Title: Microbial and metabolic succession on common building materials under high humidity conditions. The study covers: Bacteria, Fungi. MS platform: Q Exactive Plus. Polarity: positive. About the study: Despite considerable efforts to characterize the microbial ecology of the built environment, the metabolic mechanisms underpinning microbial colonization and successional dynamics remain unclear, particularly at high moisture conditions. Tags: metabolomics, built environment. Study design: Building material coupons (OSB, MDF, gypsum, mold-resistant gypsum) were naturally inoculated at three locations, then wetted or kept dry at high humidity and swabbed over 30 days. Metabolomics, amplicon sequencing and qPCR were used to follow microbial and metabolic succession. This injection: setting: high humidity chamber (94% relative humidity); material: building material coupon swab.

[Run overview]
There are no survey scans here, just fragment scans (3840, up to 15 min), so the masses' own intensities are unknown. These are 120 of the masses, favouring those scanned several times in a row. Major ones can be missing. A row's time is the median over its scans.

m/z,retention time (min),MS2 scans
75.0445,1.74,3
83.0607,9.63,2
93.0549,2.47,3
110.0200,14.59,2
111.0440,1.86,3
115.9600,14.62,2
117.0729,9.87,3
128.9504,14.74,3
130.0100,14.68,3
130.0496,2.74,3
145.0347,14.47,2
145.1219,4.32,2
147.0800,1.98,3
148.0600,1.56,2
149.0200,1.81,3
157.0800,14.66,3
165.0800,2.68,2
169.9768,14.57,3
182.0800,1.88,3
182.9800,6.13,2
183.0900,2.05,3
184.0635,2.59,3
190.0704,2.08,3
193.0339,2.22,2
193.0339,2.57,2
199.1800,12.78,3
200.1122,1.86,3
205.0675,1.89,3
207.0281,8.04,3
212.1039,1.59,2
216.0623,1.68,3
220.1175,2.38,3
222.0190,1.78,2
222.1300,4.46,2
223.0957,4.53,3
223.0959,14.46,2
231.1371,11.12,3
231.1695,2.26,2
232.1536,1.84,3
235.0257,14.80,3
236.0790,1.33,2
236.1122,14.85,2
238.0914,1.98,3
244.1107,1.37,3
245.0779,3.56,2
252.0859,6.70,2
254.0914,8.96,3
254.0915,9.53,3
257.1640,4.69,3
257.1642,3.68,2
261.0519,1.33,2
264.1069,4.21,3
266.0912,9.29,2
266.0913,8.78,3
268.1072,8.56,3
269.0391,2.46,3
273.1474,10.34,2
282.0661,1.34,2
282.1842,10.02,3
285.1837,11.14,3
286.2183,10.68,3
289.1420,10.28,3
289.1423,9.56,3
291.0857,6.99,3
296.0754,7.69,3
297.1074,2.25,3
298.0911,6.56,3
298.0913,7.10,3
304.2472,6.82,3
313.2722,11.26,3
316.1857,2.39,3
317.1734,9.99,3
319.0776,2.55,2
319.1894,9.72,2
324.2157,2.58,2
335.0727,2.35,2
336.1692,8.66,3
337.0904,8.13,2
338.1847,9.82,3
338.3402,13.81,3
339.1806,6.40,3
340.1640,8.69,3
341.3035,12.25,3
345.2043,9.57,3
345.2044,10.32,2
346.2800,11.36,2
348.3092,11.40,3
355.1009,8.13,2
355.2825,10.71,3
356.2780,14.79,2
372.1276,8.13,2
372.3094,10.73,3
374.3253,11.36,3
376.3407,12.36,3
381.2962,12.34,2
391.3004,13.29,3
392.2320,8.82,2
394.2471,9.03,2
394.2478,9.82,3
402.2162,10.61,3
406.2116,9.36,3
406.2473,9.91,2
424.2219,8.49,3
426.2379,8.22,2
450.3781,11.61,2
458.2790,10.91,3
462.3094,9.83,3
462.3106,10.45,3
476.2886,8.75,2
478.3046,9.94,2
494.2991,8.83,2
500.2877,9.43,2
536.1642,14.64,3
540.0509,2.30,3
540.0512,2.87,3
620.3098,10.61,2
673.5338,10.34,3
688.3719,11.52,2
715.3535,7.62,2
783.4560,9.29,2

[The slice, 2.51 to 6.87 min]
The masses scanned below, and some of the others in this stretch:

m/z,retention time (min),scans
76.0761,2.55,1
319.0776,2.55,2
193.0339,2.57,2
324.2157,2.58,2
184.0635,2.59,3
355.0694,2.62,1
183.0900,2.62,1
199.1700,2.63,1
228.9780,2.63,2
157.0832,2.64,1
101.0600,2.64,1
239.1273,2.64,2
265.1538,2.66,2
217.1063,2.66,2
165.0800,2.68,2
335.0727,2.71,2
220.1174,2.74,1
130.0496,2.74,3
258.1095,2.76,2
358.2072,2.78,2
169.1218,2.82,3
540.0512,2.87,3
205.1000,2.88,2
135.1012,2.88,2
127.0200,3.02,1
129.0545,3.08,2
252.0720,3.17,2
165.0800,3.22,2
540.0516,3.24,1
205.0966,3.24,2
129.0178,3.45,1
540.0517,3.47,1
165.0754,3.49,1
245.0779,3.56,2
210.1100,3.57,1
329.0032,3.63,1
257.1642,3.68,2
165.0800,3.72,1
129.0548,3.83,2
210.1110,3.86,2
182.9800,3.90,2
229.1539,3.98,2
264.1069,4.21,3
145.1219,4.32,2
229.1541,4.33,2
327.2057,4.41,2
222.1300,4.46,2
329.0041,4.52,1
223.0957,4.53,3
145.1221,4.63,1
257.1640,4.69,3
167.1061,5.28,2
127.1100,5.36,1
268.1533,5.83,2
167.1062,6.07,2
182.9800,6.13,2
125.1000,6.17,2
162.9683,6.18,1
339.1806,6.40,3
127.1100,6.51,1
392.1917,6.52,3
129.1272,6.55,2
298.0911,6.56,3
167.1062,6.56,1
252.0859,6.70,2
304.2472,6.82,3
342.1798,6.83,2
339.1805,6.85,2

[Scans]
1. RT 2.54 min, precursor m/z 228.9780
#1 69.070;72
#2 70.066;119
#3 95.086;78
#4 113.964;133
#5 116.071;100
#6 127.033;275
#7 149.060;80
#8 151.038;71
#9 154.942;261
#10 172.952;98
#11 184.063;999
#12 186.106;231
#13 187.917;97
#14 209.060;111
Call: No formula scored well. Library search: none.

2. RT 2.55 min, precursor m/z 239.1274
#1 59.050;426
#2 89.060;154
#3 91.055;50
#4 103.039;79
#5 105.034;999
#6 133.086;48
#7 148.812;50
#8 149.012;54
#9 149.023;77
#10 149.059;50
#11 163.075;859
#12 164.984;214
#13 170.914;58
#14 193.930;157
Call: C13H19O4+; most likely C13H18O4 as [M+H]+. No structure assigned. Estimated probability 0.97.
Candidates for C13H18O4 [M+H]+, with the chance of each:
2-[2-(2-methoxyethoxy)ethoxy]-1-phenylethanone, COCCOCCOCC(=O)c1ccccc1 0.14
1-(2-hydroxypropoxy)propan-2-yl benzoate, CC(O)COCC(C)OC(=O)c1ccccc1 0.09
something else 0.77
Peak assignments:
m/z 59.050 C3H7O+ (loss of C10H12O3)
m/z 89.060 C4H9O2+ (loss of C9H10O2)
m/z 91.055 C7H7+ (loss of C6H12O4)
m/z 103.039 C4H7O3+ (loss of C9H12O)
m/z 105.034 C7H5O+ (loss of C6H14O3)
m/z 133.086 C6H13O3+ (loss of C7H6O)
m/z 149.059 C9H9O2+ (loss of C4H10O2)
m/z 163.075 C10H11O2+ (loss of C3H8O2)

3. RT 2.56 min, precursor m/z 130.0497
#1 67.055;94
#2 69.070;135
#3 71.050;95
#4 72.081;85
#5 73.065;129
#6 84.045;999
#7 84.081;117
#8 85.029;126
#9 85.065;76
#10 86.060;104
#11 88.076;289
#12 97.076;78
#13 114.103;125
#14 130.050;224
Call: The ion is C5H8NO3+. Estimated probability 1.00.
Peak assignments:
m/z 71.050 C4H7O+ (loss of CHNO2)
m/z 84.045 C4H6NO+ (loss of CH2O2)
m/z 85.029 C4H5O2+ (loss of CH3NO)
m/z 86.060 C4H8NO+ (loss of CO2)
m/z 130.050 C5H8NO3+ (precursor)

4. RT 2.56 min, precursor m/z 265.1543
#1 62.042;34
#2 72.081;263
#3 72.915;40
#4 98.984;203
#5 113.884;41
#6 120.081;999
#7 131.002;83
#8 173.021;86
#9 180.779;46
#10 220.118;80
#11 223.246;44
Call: [M+H]+ of C14H20N2O3; a weak lead is Phenylalanylvaline, CC(C)C(NC(=O)C(N)Cc1ccccc1)C(=O)O or something close to it. Estimated probability 0.63. Class: Carboxylic acids and derivatives.
Candidates for C14H20N2O3 [M+H]+, with the chance of each:
Phenylalanylvaline, CC(C)C(NC(=O)C(N)Cc1ccccc1)C(=O)O 0.20
Valylphenylalanine, CC(C)C(N)C(=O)NC(Cc1ccccc1)C(=O)O 0.03
something else 0.77
Peak assignments:
m/z 72.081 C4H10N+ (loss of C10H11NO3)
m/z 120.081 C8H10N+ (loss of C6H11NO3)

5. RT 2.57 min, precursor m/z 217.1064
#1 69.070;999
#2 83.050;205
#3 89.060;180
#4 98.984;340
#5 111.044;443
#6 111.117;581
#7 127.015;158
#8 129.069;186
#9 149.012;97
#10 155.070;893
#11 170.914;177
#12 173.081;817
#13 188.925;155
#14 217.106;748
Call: C10H17O5+; most likely C10H16O5 as [M+H]+. No structure assigned. Estimated probability 0.85.
Peak assignments:
m/z 69.070 C5H9+ (loss of C5H8O5)
m/z 83.050 C5H7O+ (loss of C5H10O4)
m/z 89.060 C4H9O2+ (loss of C6H8O3)
m/z 111.044 C6H7O2+ (loss of C4H10O3)
m/z 111.117 C8H15+ (loss of C2H2O5)
m/z 155.070 C8H11O3+ (loss of C2H6O2)
m/z 173.081 C8H13O4+ (loss of C2H4O)
m/z 217.106 C10H17O5+ (precursor)

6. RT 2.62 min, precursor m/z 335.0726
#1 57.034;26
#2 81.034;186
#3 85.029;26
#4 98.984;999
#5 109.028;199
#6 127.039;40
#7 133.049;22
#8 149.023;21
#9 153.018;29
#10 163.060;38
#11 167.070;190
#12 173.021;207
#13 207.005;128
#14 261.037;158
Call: C9H20O11P+; most likely C9H19O11P as [M+H]+. No structure assigned. Estimated probability 0.97. Class: Glycerophospholipids.
Candidates for C9H19O11P [M+H]+, with the chance of each:
Glycerylphosphoinositol, O=P(O)(OCC(O)CO)OC1C(O)C(O)C(O)C(O)C1O 0.39
O=P(O)(OCC(O)CO)OC1OC(CO)C(O)C(O)C1O 0.04
O=P(O)(OC(CO)CO)OC1C(O)C(O)C(O)C(O)C1O (in silico) 0.03
something else 0.54
Peak assignments:
m/z 81.034 C5H5O+
m/z 98.984 H4O4P+
m/z 109.028 C6H5O2+
m/z 127.039 C6H7O3+
m/z 167.070 C9H11O3+
m/z 173.021 C3H10O6P+ (loss of C6H10O5)
m/z 207.005 C6H8O6P+
m/z 261.037 C6H14O9P+ (loss of C3H6O2)

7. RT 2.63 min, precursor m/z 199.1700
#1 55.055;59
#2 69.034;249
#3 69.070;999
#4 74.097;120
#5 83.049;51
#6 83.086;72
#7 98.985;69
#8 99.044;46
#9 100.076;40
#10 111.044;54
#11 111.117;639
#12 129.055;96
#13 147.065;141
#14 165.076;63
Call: The ion is C12H23O2+. Estimated probability 0.91.
Peak assignments:
m/z 55.055 C4H7+ (loss of C8H16O2)
m/z 69.034 C4H5O+ (loss of C8H18O)
m/z 69.070 C5H9+ (loss of C7H14O2)
m/z 83.049 C5H7O+ (loss of C7H16O)
m/z 83.086 C6H11+ (loss of C6H12O2)
m/z 99.044 C5H7O2+ (loss of C7H16)
m/z 111.117 C8H15+ (loss of C4H8O2)

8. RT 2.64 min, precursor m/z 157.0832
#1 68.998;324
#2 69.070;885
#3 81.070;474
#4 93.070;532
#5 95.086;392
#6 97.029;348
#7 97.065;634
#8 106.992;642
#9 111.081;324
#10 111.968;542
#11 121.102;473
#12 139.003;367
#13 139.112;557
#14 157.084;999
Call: By mass alone: 97.029 C5H5O2+. No formula scored well. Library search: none.

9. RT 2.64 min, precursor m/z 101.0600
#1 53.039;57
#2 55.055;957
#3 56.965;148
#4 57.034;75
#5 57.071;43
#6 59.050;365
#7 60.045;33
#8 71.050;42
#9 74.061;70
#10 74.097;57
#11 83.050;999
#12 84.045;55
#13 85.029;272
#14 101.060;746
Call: C5H9O2+; most likely C5H8O2 as [M+H]+. No structure assigned. Estimated probability 0.99.
Candidates for C5H8O2 [M+H]+, with the chance of each:
Acetylacetone, CC(=O)CC(C)=O 0.35
4-Oxopentanal, CC(=O)CCC=O 0.10
Glutaraldehyde, O=CCCCC=O 0.09
something else 0.46
Peak assignments:
m/z 53.039 C4H5+ (loss of CH4O2)
m/z 55.055 C4H7+ (loss of CH2O2)
m/z 57.034 C3H5O+ (loss of C2H4O)
m/z 57.071 C4H9+ (loss of CO2)
m/z 59.050 C3H7O+ (loss of C2H2O)
m/z 71.050 C4H7O+ (loss of CH2O)
m/z 83.050 C5H7O+ (loss of H2O)
m/z 85.029 C4H5O2+ (loss of CH4)
m/z 101.060 C5H9O2+ (precursor)

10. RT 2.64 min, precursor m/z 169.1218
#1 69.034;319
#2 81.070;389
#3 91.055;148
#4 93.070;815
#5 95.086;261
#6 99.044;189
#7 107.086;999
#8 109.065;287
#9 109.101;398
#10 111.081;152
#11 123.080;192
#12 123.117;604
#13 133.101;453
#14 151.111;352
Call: C10H17O2+; most likely C10H16O2 as [M+H]+. No structure assigned. Estimated probability 0.92.
Peak assignments:
m/z 69.034 C4H5O+ (loss of C6H12O)
m/z 81.070 C6H9+ (loss of C4H8O2)
m/z 91.055 C7H7+
m/z 93.070 C7H9+ (loss of C3H8O2)
m/z 95.086 C7H11+ (loss of C3H6O2)
m/z 99.044 C5H7O2+ (loss of C5H10)
m/z 107.086 C8H11+ (loss of C2H6O2)
m/z 109.065 C7H9O+ (loss of C3H8O)
m/z 109.101 C8H13+ (loss of C2H4O2)
m/z 111.081 C7H11O+ (loss of C3H6O)
m/z 123.080 C8H11O+ (loss of C2H6O)
m/z 123.117 C9H15+ (loss of CH2O2)
m/z 133.101 C10H13+ (loss of 2 H2O)
m/z 151.111 C10H15O+ (loss of H2O)

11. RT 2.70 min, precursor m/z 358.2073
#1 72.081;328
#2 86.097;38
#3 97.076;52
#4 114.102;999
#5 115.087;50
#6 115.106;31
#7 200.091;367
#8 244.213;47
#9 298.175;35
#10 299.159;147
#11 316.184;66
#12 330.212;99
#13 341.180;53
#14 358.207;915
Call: Putatively 3-[[(2S)-1-(4-carbamimidamidobutylamino)-4-methyl-1-oxopentan-2-yl]carbamoyl]oxirane-2-carboxylic acid (C15H27N5O5, [M+H]+): C(CCCN=C(N)N)NC(=O)C(CC(C)C)NC(=O)C1OC1C(=O)O Stereochemistry is not determined. Belongs to Organoheterocyclic compounds > Epoxides.
Peak assignments:
m/z 72.081 C4H10N+
m/z 86.097 C5H12N+
m/z 97.076 C5H9N2+
m/z 114.102 C5H12N3+
m/z 115.087 C5H11N2O+
m/z 200.091 C9H14NO4+ (loss of C6H14N4O)
m/z 244.213 C11H26N5O+ (loss of C4H2O4)
m/z 298.175 C14H24N3O4+ (loss of CH4N2O)
m/z 330.212 C14H28N5O4+ (loss of CO)
m/z 341.180 C15H25N4O5+ (loss of NH3)
m/z 358.207 C15H28N5O5+ (precursor)

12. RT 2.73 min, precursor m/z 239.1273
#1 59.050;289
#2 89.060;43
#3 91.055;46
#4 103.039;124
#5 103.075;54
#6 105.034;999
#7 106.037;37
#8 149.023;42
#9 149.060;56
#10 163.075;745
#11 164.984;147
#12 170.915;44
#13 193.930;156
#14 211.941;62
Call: C13H19O4+; most likely C13H18O4 as [M+H]+. No structure assigned. Estimated probability 0.97.
Candidates for C13H18O4 [M+H]+, with the chance of each:
2-[2-(2-methoxyethoxy)ethoxy]-1-phenylethanone, COCCOCCOCC(=O)c1ccccc1 0.14
1-(2-hydroxypropoxy)propan-2-yl benzoate, CC(O)COCC(C)OC(=O)c1ccccc1 0.09
something else 0.77
Peak assignments:
m/z 59.050 C3H7O+ (loss of C10H12O3)
m/z 89.060 C4H9O2+ (loss of C9H10O2)
m/z 91.055 C7H7+ (loss of C6H12O4)
m/z 103.039 C4H7O3+ (loss of C9H12O)
m/z 103.075 C5H11O2+ (loss of C8H8O2)
m/z 105.034 C7H5O+ (loss of C6H14O3)
m/z 149.060 C9H9O2+ (loss of C4H10O2)
m/z 163.075 C10H11O2+ (loss of C3H8O2)

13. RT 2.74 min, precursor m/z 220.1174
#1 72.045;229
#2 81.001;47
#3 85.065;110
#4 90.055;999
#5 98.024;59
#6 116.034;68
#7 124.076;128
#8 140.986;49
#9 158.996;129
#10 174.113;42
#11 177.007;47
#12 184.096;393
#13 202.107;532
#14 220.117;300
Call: Putatively pantothenic acid (C9H17NO5, [M+H]+): CC(C)(CO)C(O)C(=O)NCCC(=O)O. (Organic oxygen compounds / Organooxygen compounds).
Peak assignments:
m/z 72.045 C3H6NO+ (loss of C6H12O4)
m/z 85.065 C5H9O+ (loss of C4H9NO4)
m/z 90.055 C3H8NO2+ (loss of C6H10O3)
m/z 98.024 C4H4NO2+
m/z 116.034 C4H6NO3+ (loss of C5H12O2)
m/z 124.076 C7H10NO+
m/z 174.113 C8H16NO3+ (loss of CH2O2)
m/z 184.096 C9H14NO3+ (loss of 2 H2O)
m/z 202.107 C9H16NO4+ (loss of H2O)
m/z 220.117 C9H18NO5+ (precursor)

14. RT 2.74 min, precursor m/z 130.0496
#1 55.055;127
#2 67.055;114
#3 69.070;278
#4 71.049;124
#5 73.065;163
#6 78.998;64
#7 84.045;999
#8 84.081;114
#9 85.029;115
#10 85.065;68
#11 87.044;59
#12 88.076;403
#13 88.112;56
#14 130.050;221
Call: The ion is C5H8NO3+. Estimated probability 1.00.
Peak assignments:
m/z 55.055 C4H7+ (loss of CHNO3)
m/z 71.049 C4H7O+ (loss of CHNO2)
m/z 84.045 C4H6NO+ (loss of CH2O2)
m/z 85.029 C4H5O2+ (loss of CH3NO)
m/z 87.044 C4H7O2+ (loss of HNCO)
m/z 130.050 C5H8NO3+ (precursor)

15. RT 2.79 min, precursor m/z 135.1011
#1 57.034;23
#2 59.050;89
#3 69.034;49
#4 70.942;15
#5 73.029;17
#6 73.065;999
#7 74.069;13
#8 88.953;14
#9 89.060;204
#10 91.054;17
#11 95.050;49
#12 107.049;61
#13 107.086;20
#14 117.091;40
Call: The ion is C6H15O3+. Estimated probability 1.00. Class: Organooxygen compounds.
Peak assignments:
m/z 59.050 C3H7O+ (loss of C3H8O2)
m/z 69.034 C4H5O+
m/z 73.065 C4H9O+ (loss of C2H6O2)
m/z 89.060 C4H9O2+ (loss of C2H6O)
m/z 117.091 C6H13O2+ (loss of H2O)

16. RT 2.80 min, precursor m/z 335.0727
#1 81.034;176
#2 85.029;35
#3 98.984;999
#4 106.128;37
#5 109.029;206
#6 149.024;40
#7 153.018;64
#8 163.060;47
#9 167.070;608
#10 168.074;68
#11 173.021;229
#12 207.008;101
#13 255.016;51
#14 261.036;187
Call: C9H20O11P+; most likely C9H19O11P as [M+H]+. No structure assigned. Estimated probability 0.94. Class: Glycerophospholipids.
Candidates for C9H19O11P [M+H]+, with the chance of each:
Glycerylphosphoinositol, O=P(O)(OCC(O)CO)OC1C(O)C(O)C(O)C(O)C1O 0.39
O=P(O)(OCC(O)CO)OC1OC(CO)C(O)C(O)C1O 0.04
O=P(O)(OC(CO)CO)OC1C(O)C(O)C(O)C(O)C1O (in silico) 0.03
something else 0.54
Peak assignments:
m/z 81.034 C5H5O+
m/z 98.984 H4O4P+
m/z 109.029 C6H5O2+
m/z 153.018 C7H5O4+
m/z 163.060 C6H11O5+ (loss of C3H9O6P)
m/z 167.070 C9H11O3+
m/z 173.021 C3H10O6P+ (loss of C6H10O5)
m/z 261.036 C6H14O9P+ (loss of C3H6O2)

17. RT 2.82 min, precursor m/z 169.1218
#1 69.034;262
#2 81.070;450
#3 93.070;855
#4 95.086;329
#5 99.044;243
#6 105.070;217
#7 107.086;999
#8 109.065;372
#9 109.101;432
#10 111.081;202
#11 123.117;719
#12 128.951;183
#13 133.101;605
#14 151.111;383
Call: C10H17O2+; most likely C10H16O2 as [M+H]+. No structure assigned. Estimated probability 0.92.
Peak assignments:
m/z 69.034 C4H5O+ (loss of C6H12O)
m/z 81.070 C6H9+ (loss of C4H8O2)
m/z 93.070 C7H9+ (loss of C3H8O2)
m/z 95.086 C7H11+ (loss of C3H6O2)
m/z 99.044 C5H7O2+ (loss of C5H10)
m/z 105.070 C8H9+
m/z 107.086 C8H11+ (loss of C2H6O2)
m/z 109.065 C7H9O+ (loss of C3H8O)
m/z 109.101 C8H13+ (loss of C2H4O2)
m/z 111.081 C7H11O+ (loss of C3H6O)
m/z 123.117 C9H15+ (loss of CH2O2)
m/z 133.101 C10H13+ (loss of 2 H2O)
m/z 151.111 C10H15O+ (loss of H2O)

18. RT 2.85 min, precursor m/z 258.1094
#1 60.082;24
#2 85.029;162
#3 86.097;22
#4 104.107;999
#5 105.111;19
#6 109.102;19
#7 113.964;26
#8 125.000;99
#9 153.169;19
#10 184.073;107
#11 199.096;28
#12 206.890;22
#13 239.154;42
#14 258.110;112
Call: Glycero-3-phosphocholine, C8H21NO6P, [M]+, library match (level 2). SMILES C[N+](C)(C)CCOP(=O)(O)OCC(O)CO. (Glycerophospholipids).
Peak assignments:
m/z 60.082 C3H10N+ (loss of C5H11O6P)
m/z 86.097 C5H12N+ (loss of C3H9O6P)
m/z 104.107 C5H14NO+ (loss of C3H7O5P)
m/z 125.000 C2H6O4P+ (loss of C6H15NO2)
m/z 184.073 C5H15NO4P+ (loss of C3H6O2)
m/z 258.110 C8H21NO6P+ (precursor)

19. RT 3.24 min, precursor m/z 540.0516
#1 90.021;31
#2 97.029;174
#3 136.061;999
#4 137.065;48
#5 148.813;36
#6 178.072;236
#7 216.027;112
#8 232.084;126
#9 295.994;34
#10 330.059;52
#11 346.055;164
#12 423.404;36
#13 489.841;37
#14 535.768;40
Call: Ion formula probably C15H20N5O13P2+. Estimated probability 0.65.
Peak assignments:
m/z 97.029 C5H5O2+

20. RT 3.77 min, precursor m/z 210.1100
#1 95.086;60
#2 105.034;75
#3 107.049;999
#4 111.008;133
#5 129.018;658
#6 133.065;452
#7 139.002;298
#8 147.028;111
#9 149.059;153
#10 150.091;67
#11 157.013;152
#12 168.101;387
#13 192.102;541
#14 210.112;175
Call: By mass alone: 95.086 C7H11+. No formula scored well. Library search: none.

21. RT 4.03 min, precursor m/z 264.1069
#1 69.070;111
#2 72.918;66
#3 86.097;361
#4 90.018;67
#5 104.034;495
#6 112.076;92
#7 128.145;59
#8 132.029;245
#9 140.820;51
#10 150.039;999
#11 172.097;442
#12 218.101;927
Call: C10H18NO7+; most likely C10H17NO7 as [M+H]+. No structure assigned. Estimated probability 0.99. Class: Carboxylic acids and derivatives.
Candidates for C10H17NO7 [M+H]+, with the chance of each:
CCC(C)C(NC(=O)C(O)C(O)C(=O)O)C(=O)O (in silico) 0.19
something else 0.81
Peak assignments:
m/z 69.070 C5H9+ (loss of C5H9NO7)
m/z 86.097 C5H12N+ (loss of C5H6O7)
m/z 90.018 C2H4NO3+ (loss of C8H14O4)
m/z 104.034 C3H6NO3+ (loss of C7H12O4)
m/z 112.076 C6H10NO+ (loss of C4H8O6)
m/z 132.029 C4H6NO4+ (loss of C6H12O3)
m/z 150.039 C4H8NO5+ (loss of C6H10O2)
m/z 172.097 C8H14NO3+ (loss of C2H4O4)
m/z 218.101 C9H16NO5+ (loss of CH2O2)

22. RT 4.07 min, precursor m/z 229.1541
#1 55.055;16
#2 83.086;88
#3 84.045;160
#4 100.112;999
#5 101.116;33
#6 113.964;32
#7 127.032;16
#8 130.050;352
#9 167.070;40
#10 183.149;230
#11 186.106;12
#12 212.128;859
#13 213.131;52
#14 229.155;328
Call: C11H21N2O3+; most likely C11H20N2O3 as [M+H]+. No structure assigned. Estimated probability 0.99. Class: Carboxylic acids and derivatives.
Candidates for C11H20N2O3 [M+H]+, with the chance of each:
2-amino-5-(cyclohexylamino)-5-oxopentanoic acid, NC(CCC(=O)NC1CCCCC1)C(=O)O 0.49
something else 0.51
Peak assignments:
m/z 83.086 C6H11+ (loss of C5H10N2O3)
m/z 84.045 C4H6NO+ (loss of C7H15NO2)
m/z 100.112 C6H14N+ (loss of C5H7NO3)
m/z 130.050 C5H8NO3+ (loss of C6H13N)
m/z 183.149 C10H19N2O+ (loss of CH2O2)
m/z 212.128 C11H18NO3+ (loss of NH3)
m/z 229.155 C11H21N2O3+ (precursor)

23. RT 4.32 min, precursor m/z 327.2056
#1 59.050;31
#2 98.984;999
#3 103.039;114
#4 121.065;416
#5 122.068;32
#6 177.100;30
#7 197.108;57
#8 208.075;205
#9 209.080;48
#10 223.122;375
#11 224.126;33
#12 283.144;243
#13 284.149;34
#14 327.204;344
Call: By mass alone: 121.065 C8H9O+, 103.039 C4H7O3+. No formula scored well. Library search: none.

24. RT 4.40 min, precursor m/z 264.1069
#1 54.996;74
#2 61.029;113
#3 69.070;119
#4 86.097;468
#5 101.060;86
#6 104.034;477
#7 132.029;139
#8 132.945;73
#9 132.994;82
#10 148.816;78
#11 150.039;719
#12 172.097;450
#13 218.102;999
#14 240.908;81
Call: C10H18NO7+; most likely C10H17NO7 as [M+H]+. No structure assigned. Estimated probability 0.99. Class: Carboxylic acids and derivatives.
Candidates for C10H17NO7 [M+H]+, with the chance of each:
CCC(C)C(NC(=O)C(O)C(O)C(=O)O)C(=O)O (in silico) 0.19
something else 0.81
Peak assignments:
m/z 61.029 C2H5O2+
m/z 69.070 C5H9+ (loss of C5H9NO7)
m/z 86.097 C5H12N+ (loss of C5H6O7)
m/z 101.060 C5H9O2+ (loss of C5H9NO5)
m/z 104.034 C3H6NO3+ (loss of C7H12O4)
m/z 132.029 C4H6NO4+ (loss of C6H12O3)
m/z 150.039 C4H8NO5+ (loss of C6H10O2)
m/z 172.097 C8H14NO3+ (loss of C2H4O4)
m/z 218.102 C9H16NO5+ (loss of CH2O2)

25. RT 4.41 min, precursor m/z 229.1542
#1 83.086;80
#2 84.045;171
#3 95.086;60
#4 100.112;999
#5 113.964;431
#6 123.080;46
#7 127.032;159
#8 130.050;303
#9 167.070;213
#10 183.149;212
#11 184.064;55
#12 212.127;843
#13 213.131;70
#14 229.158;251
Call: C11H21N2O3+; most likely C11H20N2O3 as [M+H]+. No structure assigned. Estimated probability 0.95. Class: Carboxylic acids and derivatives.
Candidates for C11H20N2O3 [M+H]+, with the chance of each:
2-amino-5-(cyclohexylamino)-5-oxopentanoic acid, NC(CCC(=O)NC1CCCCC1)C(=O)O 0.39
C=CCCCCNC(=O)CCC(N)C(=O)O (in silico) 0.04
something else 0.57
Peak assignments:
m/z 83.086 C6H11+ (loss of C5H10N2O3)
m/z 84.045 C4H6NO+ (loss of C7H15NO2)
m/z 95.086 C7H11+ (loss of C4H10N2O3)
m/z 100.112 C6H14N+ (loss of C5H7NO3)
m/z 123.080 C8H11O+ (loss of C3H10N2O2)
m/z 130.050 C5H8NO3+ (loss of C6H13N)
m/z 183.149 C10H19N2O+ (loss of CH2O2)
m/z 212.127 C11H18NO3+ (loss of NH3)

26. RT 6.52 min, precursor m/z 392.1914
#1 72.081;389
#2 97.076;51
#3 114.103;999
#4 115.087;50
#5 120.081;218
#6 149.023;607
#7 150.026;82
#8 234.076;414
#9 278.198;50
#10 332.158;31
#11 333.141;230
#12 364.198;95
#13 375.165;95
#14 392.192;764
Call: [M+H]+ of C18H25N5O5, probably Estatin A, N=C(N)NCCCCNC(=O)C(Cc1ccccc1)NC(=O)C1OC1C(=O)O. Estimated probability 0.74. Class: Carboxylic acids and derivatives.
Candidates for C18H25N5O5 [M+H]+, with the chance of each:
Estatin A, N=C(N)NCCCCNC(=O)C(Cc1ccccc1)NC(=O)C1OC1C(=O)O 0.74
NCCCCN=C(N)NC(=O)C(Cc1ccccc1)NC(=O)C1OC1C(=O)O 0.05
something else 0.21
Peak assignments:
m/z 72.081 C4H10N+
m/z 97.076 C5H9N2+
m/z 114.103 C5H12N3+
m/z 115.087 C5H11N2O+
m/z 120.081 C8H10N+ phenylalanine immonium
m/z 149.023 C8H5O3+
m/z 234.076 C12H12NO4+ (loss of C6H14N4O)
m/z 278.198 C14H24N5O+ (loss of C4H2O4)
m/z 364.198 C17H26N5O4+ (loss of CO)
m/z 375.165 C18H23N4O5+ (loss of NH3)
m/z 392.192 C18H26N5O5+ (precursor)

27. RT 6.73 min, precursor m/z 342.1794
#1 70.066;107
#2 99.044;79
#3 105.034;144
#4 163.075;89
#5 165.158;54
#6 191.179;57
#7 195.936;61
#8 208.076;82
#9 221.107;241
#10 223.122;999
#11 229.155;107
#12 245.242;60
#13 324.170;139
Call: C19H24N3O3+; most likely C19H23N3O3 as [M+H]+. No structure assigned. Estimated probability 0.88.
Peak assignments:
m/z 70.066 C4H8N+
m/z 99.044 C5H7O2+
m/z 105.034 C7H5O+
m/z 163.075 C10H11O2+ (loss of C9H13N3O)
m/z 208.076 C14H10NO+ (loss of C5H14N2O2)
m/z 221.107 C15H13N2+ (loss of C4H11NO3)
m/z 223.122 C15H15N2+ (loss of C4H9NO3)
m/z 324.170 C19H22N3O2+ (loss of H2O)

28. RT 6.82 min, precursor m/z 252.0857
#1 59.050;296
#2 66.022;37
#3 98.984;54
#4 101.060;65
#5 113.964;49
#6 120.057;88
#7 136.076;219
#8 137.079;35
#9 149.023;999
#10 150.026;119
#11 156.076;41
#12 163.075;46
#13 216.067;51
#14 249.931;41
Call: C12H14NO5+; most likely C12H13NO5 as [M+H]+. No structure assigned. Estimated probability 0.71.
Peak assignments:
m/z 59.050 C3H7O+ (loss of C9H7NO4)
m/z 101.060 C5H9O2+ (loss of C7H5NO3)
m/z 136.076 C8H10NO+ (loss of C4H4O4)
m/z 149.023 C8H5O3+ (loss of C4H9NO2)
m/z 163.075 C10H11O2+ (loss of C2H3NO3)

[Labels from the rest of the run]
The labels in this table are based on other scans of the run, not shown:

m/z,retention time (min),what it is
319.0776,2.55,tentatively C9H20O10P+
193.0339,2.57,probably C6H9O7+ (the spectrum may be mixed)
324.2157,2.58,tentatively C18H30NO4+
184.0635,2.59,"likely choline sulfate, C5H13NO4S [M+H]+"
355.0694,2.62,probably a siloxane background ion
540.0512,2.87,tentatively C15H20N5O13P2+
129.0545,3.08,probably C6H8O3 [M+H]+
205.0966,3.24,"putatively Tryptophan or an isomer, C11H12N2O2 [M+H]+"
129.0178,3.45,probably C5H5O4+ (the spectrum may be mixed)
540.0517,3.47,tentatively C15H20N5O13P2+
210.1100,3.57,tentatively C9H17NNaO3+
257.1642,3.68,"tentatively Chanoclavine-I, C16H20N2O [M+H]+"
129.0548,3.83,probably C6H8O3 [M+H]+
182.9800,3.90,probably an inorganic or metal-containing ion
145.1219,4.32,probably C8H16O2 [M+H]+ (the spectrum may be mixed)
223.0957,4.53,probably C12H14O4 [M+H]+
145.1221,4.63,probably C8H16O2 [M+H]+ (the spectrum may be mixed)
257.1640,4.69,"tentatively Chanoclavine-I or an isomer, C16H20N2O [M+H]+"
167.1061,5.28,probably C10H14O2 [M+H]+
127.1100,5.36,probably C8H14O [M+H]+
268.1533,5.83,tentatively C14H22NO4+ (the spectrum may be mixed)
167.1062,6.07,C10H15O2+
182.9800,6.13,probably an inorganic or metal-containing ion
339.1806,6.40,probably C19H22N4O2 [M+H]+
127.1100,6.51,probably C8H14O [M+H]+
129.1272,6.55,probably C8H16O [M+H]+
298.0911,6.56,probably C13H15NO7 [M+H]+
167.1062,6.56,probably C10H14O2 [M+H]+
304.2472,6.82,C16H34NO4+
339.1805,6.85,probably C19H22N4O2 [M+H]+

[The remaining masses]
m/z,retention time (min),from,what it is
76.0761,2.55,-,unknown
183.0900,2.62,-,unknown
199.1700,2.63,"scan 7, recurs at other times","C12H23O2+ (perhaps background, or a peak's tail)"
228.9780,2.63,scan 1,unknown
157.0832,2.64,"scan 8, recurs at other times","unknown (perhaps background, or a peak's tail)"
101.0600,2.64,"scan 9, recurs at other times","probably C5H8O2 [M+H]+ (perhaps background, or a peak's tail)"
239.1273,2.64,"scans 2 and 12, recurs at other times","probably C13H18O4 [M+H]+ (perhaps background, or a peak's tail)"
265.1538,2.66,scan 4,"tentatively Phenylalanylvaline or an isomer, C14H20N2O3 [M+H]+"
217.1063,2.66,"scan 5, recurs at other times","probably C10H16O5 [M+H]+ (perhaps background, or a peak's tail)"
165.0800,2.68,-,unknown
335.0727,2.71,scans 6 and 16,probably C9H19O11P [M+H]+
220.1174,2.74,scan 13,"putatively pantothenic acid, C9H17NO5 [M+H]+"
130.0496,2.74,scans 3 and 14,C5H8NO3+
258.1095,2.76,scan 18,"putatively Glycero-3-phosphocholine, C8H21NO6P [M]+"
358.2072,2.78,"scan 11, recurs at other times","putatively 3-[[(2S)-1-(4-carbamimidamidobutylamino)-4-methyl-1-oxopentan-2-yl]carbamoyl]oxirane-2-carboxylic acid or an isomer, C15H27N5O5 [M+H]+, usually a lab contaminant (perhaps background, or a peak's tail)"
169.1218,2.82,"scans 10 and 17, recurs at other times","probably C10H16O2 [M+H]+ (perhaps background, or a peak's tail)"
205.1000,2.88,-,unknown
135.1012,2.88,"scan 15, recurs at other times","C6H15O3+ (perhaps background, or a peak's tail)"
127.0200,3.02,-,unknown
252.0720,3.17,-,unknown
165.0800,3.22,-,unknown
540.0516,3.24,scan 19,tentatively C15H20N5O13P2+
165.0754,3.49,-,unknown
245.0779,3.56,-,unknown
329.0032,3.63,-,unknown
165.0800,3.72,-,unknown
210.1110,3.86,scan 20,unknown
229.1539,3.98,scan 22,probably C11H20N2O3 [M+H]+
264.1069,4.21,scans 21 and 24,probably C10H17NO7 [M+H]+
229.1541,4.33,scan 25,probably C11H20N2O3 [M+H]+
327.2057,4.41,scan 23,unknown
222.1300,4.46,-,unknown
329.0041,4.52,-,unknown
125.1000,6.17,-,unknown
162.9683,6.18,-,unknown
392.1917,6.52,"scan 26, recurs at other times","likely Estatin A, C18H25N5O5 [M+H]+ (perhaps background, or a peak's tail)"
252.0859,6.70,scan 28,probably C12H13NO5 [M+H]+
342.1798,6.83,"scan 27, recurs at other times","probably C19H23N3O3 [M+H]+ (perhaps background, or a peak's tail)"